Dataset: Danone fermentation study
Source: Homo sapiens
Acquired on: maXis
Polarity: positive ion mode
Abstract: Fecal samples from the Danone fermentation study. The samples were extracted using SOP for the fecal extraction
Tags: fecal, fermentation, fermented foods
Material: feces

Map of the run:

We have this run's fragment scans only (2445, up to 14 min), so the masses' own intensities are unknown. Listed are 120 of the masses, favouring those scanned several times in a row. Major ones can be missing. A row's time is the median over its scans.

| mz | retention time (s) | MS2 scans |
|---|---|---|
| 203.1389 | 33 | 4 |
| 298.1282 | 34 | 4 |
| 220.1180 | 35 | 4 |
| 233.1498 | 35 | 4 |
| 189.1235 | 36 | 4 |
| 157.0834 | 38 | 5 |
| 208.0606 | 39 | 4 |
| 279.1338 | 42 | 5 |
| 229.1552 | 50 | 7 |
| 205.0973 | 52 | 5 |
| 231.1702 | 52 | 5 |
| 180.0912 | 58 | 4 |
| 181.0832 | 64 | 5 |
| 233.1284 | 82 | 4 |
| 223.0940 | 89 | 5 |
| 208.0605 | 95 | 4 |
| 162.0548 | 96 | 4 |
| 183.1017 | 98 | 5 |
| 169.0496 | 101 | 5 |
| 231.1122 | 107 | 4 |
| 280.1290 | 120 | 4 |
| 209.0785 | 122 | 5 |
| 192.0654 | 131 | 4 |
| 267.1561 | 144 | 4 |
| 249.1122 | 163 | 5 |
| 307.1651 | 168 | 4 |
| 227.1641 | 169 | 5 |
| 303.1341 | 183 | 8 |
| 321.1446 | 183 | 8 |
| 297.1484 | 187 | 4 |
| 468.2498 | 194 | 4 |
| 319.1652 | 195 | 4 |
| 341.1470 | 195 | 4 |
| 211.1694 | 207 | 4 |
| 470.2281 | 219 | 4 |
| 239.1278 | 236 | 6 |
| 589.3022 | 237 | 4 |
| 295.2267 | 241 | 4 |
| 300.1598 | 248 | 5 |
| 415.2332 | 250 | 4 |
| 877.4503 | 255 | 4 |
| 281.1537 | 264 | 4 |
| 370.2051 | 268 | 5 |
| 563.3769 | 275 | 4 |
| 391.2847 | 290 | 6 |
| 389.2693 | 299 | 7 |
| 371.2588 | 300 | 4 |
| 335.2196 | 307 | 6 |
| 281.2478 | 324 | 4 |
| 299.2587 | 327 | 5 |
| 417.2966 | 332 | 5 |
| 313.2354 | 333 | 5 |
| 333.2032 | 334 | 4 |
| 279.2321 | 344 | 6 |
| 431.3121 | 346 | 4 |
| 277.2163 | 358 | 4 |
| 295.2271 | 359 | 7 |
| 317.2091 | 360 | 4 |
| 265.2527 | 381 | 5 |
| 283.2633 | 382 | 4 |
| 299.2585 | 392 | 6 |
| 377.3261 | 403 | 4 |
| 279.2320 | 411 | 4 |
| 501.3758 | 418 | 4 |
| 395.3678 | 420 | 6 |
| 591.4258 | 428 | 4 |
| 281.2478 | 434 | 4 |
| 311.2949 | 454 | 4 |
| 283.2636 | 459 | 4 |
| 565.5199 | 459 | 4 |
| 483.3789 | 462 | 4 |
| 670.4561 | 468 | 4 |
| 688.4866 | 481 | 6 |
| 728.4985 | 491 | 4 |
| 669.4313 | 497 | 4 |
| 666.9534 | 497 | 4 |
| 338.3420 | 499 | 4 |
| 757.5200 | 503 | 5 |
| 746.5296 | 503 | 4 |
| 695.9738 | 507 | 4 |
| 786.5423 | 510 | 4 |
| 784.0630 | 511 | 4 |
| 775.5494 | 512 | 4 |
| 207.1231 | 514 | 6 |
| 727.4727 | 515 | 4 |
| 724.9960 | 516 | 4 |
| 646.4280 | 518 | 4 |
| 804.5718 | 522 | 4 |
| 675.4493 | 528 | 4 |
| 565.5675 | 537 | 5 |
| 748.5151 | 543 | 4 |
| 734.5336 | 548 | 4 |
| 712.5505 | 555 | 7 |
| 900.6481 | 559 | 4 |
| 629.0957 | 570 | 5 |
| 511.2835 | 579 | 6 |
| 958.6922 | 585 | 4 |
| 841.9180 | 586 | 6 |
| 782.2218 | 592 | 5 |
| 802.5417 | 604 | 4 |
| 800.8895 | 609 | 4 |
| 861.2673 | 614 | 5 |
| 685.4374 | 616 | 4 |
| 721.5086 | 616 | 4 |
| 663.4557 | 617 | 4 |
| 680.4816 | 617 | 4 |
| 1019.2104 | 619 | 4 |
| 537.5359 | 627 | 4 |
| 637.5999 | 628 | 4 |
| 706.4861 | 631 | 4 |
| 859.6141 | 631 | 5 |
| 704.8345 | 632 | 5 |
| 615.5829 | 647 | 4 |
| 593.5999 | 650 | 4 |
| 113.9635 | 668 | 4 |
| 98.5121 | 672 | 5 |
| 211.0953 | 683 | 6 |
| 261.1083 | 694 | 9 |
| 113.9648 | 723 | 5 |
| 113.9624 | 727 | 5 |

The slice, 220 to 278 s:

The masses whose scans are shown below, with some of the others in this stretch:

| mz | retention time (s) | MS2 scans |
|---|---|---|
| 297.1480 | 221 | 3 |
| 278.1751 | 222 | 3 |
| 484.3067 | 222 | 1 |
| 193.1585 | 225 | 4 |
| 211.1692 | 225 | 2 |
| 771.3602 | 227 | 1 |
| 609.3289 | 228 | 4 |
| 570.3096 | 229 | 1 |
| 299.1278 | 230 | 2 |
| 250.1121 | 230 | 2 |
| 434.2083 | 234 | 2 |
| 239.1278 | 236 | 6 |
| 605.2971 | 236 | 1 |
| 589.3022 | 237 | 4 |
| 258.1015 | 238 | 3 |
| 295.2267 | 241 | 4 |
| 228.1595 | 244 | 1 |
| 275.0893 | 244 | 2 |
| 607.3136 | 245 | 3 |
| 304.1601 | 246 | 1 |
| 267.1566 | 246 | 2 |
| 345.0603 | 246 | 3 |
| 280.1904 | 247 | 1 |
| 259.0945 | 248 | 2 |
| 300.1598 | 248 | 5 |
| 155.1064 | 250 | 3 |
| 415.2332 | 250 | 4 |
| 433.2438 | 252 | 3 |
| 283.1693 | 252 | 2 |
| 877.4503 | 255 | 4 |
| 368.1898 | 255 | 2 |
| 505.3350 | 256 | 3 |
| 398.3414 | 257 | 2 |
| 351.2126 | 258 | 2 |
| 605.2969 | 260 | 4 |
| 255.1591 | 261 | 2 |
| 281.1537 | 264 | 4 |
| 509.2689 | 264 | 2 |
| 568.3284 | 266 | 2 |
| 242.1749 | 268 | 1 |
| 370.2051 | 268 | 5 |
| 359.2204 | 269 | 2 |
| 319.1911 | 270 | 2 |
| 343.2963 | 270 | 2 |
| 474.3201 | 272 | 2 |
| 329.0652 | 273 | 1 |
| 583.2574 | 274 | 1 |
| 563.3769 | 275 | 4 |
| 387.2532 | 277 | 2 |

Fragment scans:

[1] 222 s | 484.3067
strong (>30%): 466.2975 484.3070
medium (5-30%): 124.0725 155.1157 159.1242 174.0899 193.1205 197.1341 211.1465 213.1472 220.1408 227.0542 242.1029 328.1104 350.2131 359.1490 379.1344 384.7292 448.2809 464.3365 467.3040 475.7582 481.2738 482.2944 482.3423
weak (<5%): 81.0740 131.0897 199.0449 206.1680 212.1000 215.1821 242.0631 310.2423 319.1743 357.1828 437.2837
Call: The ion is C29H42NO5+. A better scan would help confirm this.

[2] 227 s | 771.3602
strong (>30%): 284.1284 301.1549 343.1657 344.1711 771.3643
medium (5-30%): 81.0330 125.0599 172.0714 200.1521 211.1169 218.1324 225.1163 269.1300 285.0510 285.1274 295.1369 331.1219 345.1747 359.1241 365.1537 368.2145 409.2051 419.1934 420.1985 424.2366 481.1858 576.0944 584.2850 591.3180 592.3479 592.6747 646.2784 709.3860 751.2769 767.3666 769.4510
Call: By mass alone: 172.0714 C6H10N3O3+, 125.0599 C7H9O2+.

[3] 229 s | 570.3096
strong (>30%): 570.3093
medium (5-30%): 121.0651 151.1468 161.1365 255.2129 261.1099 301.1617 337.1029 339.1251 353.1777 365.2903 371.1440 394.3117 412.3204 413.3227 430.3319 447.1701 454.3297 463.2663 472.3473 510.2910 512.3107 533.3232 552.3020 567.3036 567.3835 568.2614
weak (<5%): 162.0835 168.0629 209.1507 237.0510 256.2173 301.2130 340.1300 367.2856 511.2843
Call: The ion is C29H48NO8S+. Confidence 0.91.
Peak assignments: m/z 121.0651 C8H9O+; m/z 161.1365 C9H21S+; m/z 255.2129 C16H31S+; m/z 301.1617 C19H25OS+; m/z 339.1251 C17H23O5S+; m/z 353.1777 C19H29O4S+; m/z 365.2903 C19H41O6+; m/z 367.2856 C22H39O4+; m/z 394.3117 C27H40NO+; m/z 412.3204 C27H42NO2+; m/z 430.3319 C27H44NO3+; m/z 454.3297 C26H46O6+•; m/z 510.2910 C27H44NO6S+; m/z 552.3020 C29H46NO7S+; m/z 570.3093 precursor

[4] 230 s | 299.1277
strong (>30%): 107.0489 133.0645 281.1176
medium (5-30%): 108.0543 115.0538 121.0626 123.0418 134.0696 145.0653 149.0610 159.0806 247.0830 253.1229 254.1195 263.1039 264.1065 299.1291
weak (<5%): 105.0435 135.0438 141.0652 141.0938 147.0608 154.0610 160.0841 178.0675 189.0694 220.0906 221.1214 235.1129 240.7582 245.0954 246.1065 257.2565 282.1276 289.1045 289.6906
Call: C18H18O4, [M+H]+: Enterolactone or an isomer (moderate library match). O=C1OCC(Cc2cccc(O)c2)C1Cc1cccc(O)c1. Class: Lignans, neolignans and related compounds > Furanoid lignans.
Peak assignments: m/z 107.0489 C7H7O+; m/z 133.0645 C9H9O+; m/z 145.0653 C10H9O+; m/z 159.0806 C11H11O+; m/z 235.1129 C17H15O+; m/z 245.0954 C18H13O+; m/z 253.1229 C17H17O2+; m/z 281.1176 C18H17O3+; m/z 299.1291 precursor

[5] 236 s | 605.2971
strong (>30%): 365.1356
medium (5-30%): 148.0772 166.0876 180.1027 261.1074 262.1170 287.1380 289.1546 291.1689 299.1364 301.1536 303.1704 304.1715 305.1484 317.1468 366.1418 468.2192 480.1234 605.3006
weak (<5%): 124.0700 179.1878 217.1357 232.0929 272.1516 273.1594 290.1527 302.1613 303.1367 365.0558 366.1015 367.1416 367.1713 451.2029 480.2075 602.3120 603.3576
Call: Ion formula probably C33H41N4O7+. Confidence 0.59. Class: Tetrapyrroles and derivatives.
Peak assignments: m/z 180.1027 C10H14NO2+; m/z 261.1074 C10H17N2O6+; m/z 287.1380 C16H19N2O3+; m/z 289.1546 C16H21N2O3+; m/z 291.1689 C16H23N2O3+; m/z 301.1536 C17H21N2O3+; m/z 302.1613 C14H24NO6+; m/z 303.1704 C17H23N2O3+; m/z 305.1484 C16H21N2O4+; m/z 365.1356 C17H21N2O7+; m/z 468.2192 C30H30NO4+; m/z 605.3006 precursor

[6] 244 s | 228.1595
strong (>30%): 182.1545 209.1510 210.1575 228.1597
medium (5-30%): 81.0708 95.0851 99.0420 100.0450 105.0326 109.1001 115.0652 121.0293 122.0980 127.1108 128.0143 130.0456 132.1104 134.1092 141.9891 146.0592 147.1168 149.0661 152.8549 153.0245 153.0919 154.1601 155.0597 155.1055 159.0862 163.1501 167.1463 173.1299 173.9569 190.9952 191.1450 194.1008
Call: The ion is C12H22NO3+.

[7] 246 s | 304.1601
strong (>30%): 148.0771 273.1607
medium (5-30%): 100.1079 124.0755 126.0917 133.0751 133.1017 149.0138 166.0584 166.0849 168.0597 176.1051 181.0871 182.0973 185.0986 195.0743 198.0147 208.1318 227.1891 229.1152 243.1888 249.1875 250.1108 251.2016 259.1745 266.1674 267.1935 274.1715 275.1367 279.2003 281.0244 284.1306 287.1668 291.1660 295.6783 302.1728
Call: By mass alone: 126.0917 C7H12NO+.

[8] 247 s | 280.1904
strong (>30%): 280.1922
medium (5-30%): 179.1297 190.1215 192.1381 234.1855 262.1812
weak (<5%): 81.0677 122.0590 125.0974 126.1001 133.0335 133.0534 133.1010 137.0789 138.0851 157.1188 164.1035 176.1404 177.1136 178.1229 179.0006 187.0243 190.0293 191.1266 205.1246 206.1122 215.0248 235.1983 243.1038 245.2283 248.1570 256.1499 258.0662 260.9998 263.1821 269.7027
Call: The ion is C16H26NO3+.

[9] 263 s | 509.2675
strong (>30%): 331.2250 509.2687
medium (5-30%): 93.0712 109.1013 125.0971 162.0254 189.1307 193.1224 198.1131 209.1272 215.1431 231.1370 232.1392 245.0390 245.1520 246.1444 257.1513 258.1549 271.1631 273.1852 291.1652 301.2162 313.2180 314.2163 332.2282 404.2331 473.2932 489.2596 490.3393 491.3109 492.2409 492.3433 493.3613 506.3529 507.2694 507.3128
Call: Losses from the precursor: NH3 to 492.2409, HF to 489.2596. By mass alone: 109.1013 C8H13+.

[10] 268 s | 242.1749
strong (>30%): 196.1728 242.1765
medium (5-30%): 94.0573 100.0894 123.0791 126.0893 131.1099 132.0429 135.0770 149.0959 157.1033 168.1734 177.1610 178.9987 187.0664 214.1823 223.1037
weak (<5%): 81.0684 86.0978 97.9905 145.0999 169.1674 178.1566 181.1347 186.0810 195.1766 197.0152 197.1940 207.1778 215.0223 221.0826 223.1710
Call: Ion formula probably C13H24NO3+. Another ion of the same compound would help confirm this.

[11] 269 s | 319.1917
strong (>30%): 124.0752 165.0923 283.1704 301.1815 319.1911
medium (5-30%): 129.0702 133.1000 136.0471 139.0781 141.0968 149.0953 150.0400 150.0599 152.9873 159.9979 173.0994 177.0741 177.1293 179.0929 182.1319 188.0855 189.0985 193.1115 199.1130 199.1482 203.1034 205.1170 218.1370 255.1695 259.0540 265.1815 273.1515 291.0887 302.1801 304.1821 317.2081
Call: The ion is C19H27O4+. A better scan would help confirm this.

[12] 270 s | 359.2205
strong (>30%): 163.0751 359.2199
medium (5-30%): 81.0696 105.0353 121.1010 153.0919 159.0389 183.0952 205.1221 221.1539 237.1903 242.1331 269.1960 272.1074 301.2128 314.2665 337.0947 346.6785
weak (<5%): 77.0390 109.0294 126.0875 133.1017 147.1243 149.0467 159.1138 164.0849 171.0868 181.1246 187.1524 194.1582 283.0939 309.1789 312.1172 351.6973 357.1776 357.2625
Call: Ion formula probably C20H32NaO4+. A better scan would help confirm this. Confidence 0.84.
Peak assignments: m/z 77.0390 C6H5+; m/z 81.0696 C6H9+; m/z 121.1010 C9H13+; m/z 133.1017 C10H13+; m/z 153.0919 C9H13O2+; m/z 163.0751 C10H11O2+; m/z 205.1221 C13H17O2+; m/z 221.1539 C14H21O2+; m/z 301.2128 C18H30NaO2+; m/z 359.2199 precursor

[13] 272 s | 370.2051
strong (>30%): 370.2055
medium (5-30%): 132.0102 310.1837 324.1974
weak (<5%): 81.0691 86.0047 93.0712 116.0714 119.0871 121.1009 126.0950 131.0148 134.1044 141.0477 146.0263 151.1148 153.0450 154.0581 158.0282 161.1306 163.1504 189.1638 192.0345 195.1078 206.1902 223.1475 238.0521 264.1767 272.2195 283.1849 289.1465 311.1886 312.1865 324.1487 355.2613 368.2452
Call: Ion formula probably C19H32NO4S+. A better scan would help confirm this.

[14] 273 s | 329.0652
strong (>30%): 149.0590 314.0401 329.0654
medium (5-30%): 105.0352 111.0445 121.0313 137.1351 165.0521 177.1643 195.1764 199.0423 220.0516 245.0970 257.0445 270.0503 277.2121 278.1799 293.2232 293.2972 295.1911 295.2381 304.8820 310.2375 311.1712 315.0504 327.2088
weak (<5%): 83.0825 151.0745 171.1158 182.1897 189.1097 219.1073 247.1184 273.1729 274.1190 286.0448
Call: Ion formula probably C17H13O7+. Confidence 0.68. Class: Flavonoids.
Peak assignments: m/z 111.0445 C6H7O2+; m/z 149.0590 C9H9O2+; m/z 257.0445 C14H9O5+; m/z 315.0504 C16H11O7+; m/z 329.0654 precursor

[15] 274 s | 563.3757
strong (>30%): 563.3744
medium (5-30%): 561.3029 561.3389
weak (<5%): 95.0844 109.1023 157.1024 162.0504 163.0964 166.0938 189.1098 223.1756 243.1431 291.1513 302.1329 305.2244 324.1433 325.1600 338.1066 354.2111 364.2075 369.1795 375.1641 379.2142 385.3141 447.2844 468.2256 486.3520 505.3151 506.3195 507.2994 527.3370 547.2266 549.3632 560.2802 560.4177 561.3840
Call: The ion is C27H56NaO10+. Another ion of the same compound would help confirm this.

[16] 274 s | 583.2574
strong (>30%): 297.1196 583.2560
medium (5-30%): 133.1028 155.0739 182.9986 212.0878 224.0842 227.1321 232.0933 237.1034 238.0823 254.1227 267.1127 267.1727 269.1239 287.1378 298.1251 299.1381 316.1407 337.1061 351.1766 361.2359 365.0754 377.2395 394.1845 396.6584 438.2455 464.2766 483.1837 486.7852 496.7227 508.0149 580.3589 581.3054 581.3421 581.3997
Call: Ion formula probably C33H35N4O6+. A better scan would help confirm this. Confidence 0.84.
Peak assignments: m/z 155.0739 C11H9N+•; m/z 212.0878 C5H14N3O6+; m/z 224.0842 C15H12O2+•; m/z 232.0933 C8H14N3O5+; m/z 237.1034 C15H13N2O+; m/z 238.0823 C10H12N3O4+; m/z 267.1127 C16H15N2O2+; m/z 267.1727 C17H21N3+•; m/z 269.1239 C11H17N4O4+; m/z 287.1378 C16H19N2O3+; m/z 297.1196 C12H17N4O5+; m/z 299.1381 C17H19N2O3+; m/z 316.1407 C17H20N2O4+•; m/z 337.1061 C20H17O5+; m/z 365.0754 C19H13N2O6+; m/z 394.1845 C18H26N4O6+•; m/z 483.1837 C31H23N4O2+; m/z 583.2560 precursor

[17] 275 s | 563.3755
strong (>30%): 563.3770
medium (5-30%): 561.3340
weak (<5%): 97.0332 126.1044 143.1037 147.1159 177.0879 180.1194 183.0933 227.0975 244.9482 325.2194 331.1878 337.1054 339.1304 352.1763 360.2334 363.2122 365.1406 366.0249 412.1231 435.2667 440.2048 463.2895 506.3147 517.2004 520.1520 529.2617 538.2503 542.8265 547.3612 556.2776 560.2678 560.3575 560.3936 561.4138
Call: Ion formula probably C27H56NaO10+. Another ion of the same compound would help confirm this.

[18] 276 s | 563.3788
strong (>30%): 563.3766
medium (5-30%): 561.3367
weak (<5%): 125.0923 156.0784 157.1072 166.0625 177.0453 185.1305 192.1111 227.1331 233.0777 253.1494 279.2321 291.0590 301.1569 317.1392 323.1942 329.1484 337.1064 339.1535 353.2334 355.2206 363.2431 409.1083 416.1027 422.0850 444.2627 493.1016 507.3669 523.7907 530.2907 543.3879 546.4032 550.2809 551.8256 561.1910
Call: Ion formula probably C27H56NaO10+. Another ion of the same compound would help confirm this.

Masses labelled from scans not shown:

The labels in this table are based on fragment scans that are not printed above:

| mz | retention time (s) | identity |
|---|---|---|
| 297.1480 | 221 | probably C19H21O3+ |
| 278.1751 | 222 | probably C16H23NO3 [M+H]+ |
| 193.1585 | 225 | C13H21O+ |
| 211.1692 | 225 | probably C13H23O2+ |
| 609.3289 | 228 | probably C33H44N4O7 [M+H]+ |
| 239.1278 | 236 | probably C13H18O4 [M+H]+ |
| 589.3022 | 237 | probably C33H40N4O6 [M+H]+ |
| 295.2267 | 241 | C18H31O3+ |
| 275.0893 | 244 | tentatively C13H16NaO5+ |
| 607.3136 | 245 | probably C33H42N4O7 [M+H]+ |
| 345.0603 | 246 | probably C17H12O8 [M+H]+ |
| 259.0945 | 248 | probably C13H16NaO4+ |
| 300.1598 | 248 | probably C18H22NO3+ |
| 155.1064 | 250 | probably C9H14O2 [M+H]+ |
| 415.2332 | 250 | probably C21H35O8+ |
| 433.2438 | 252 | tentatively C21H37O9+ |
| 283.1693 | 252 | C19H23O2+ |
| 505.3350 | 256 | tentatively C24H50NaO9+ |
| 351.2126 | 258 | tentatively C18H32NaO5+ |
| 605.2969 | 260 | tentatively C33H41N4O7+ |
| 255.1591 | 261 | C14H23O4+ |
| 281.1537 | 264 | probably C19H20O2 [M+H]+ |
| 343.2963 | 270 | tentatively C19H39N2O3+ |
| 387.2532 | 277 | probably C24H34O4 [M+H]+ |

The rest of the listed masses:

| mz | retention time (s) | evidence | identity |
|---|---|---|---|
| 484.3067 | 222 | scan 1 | probably C29H42NO5+ |
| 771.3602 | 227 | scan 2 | unknown |
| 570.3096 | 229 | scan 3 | C29H48NO8S+ |
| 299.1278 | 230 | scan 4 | tentatively Enterolactone or an isomer, C18H18O4 [M+H]+ |
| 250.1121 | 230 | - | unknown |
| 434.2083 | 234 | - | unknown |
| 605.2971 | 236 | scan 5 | tentatively C33H41N4O7+ |
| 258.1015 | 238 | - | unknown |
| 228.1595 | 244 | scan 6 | probably C12H22NO3+ |
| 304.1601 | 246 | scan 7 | unknown |
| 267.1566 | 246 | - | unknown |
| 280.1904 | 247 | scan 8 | probably C16H26NO3+ |
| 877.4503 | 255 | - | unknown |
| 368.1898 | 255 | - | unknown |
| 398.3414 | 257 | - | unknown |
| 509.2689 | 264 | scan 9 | unknown |
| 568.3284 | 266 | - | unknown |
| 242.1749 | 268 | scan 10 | tentatively C13H24NO3+ |
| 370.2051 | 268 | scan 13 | tentatively C19H32NO4S+ |
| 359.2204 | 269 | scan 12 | tentatively C20H32NaO4+ |
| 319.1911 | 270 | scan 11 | probably C19H27O4+ |
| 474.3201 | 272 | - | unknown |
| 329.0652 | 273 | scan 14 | tentatively C17H13O7+ |
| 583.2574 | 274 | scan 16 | tentatively C33H35N4O6+ |
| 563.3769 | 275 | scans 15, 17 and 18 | probably C27H56NaO10+ |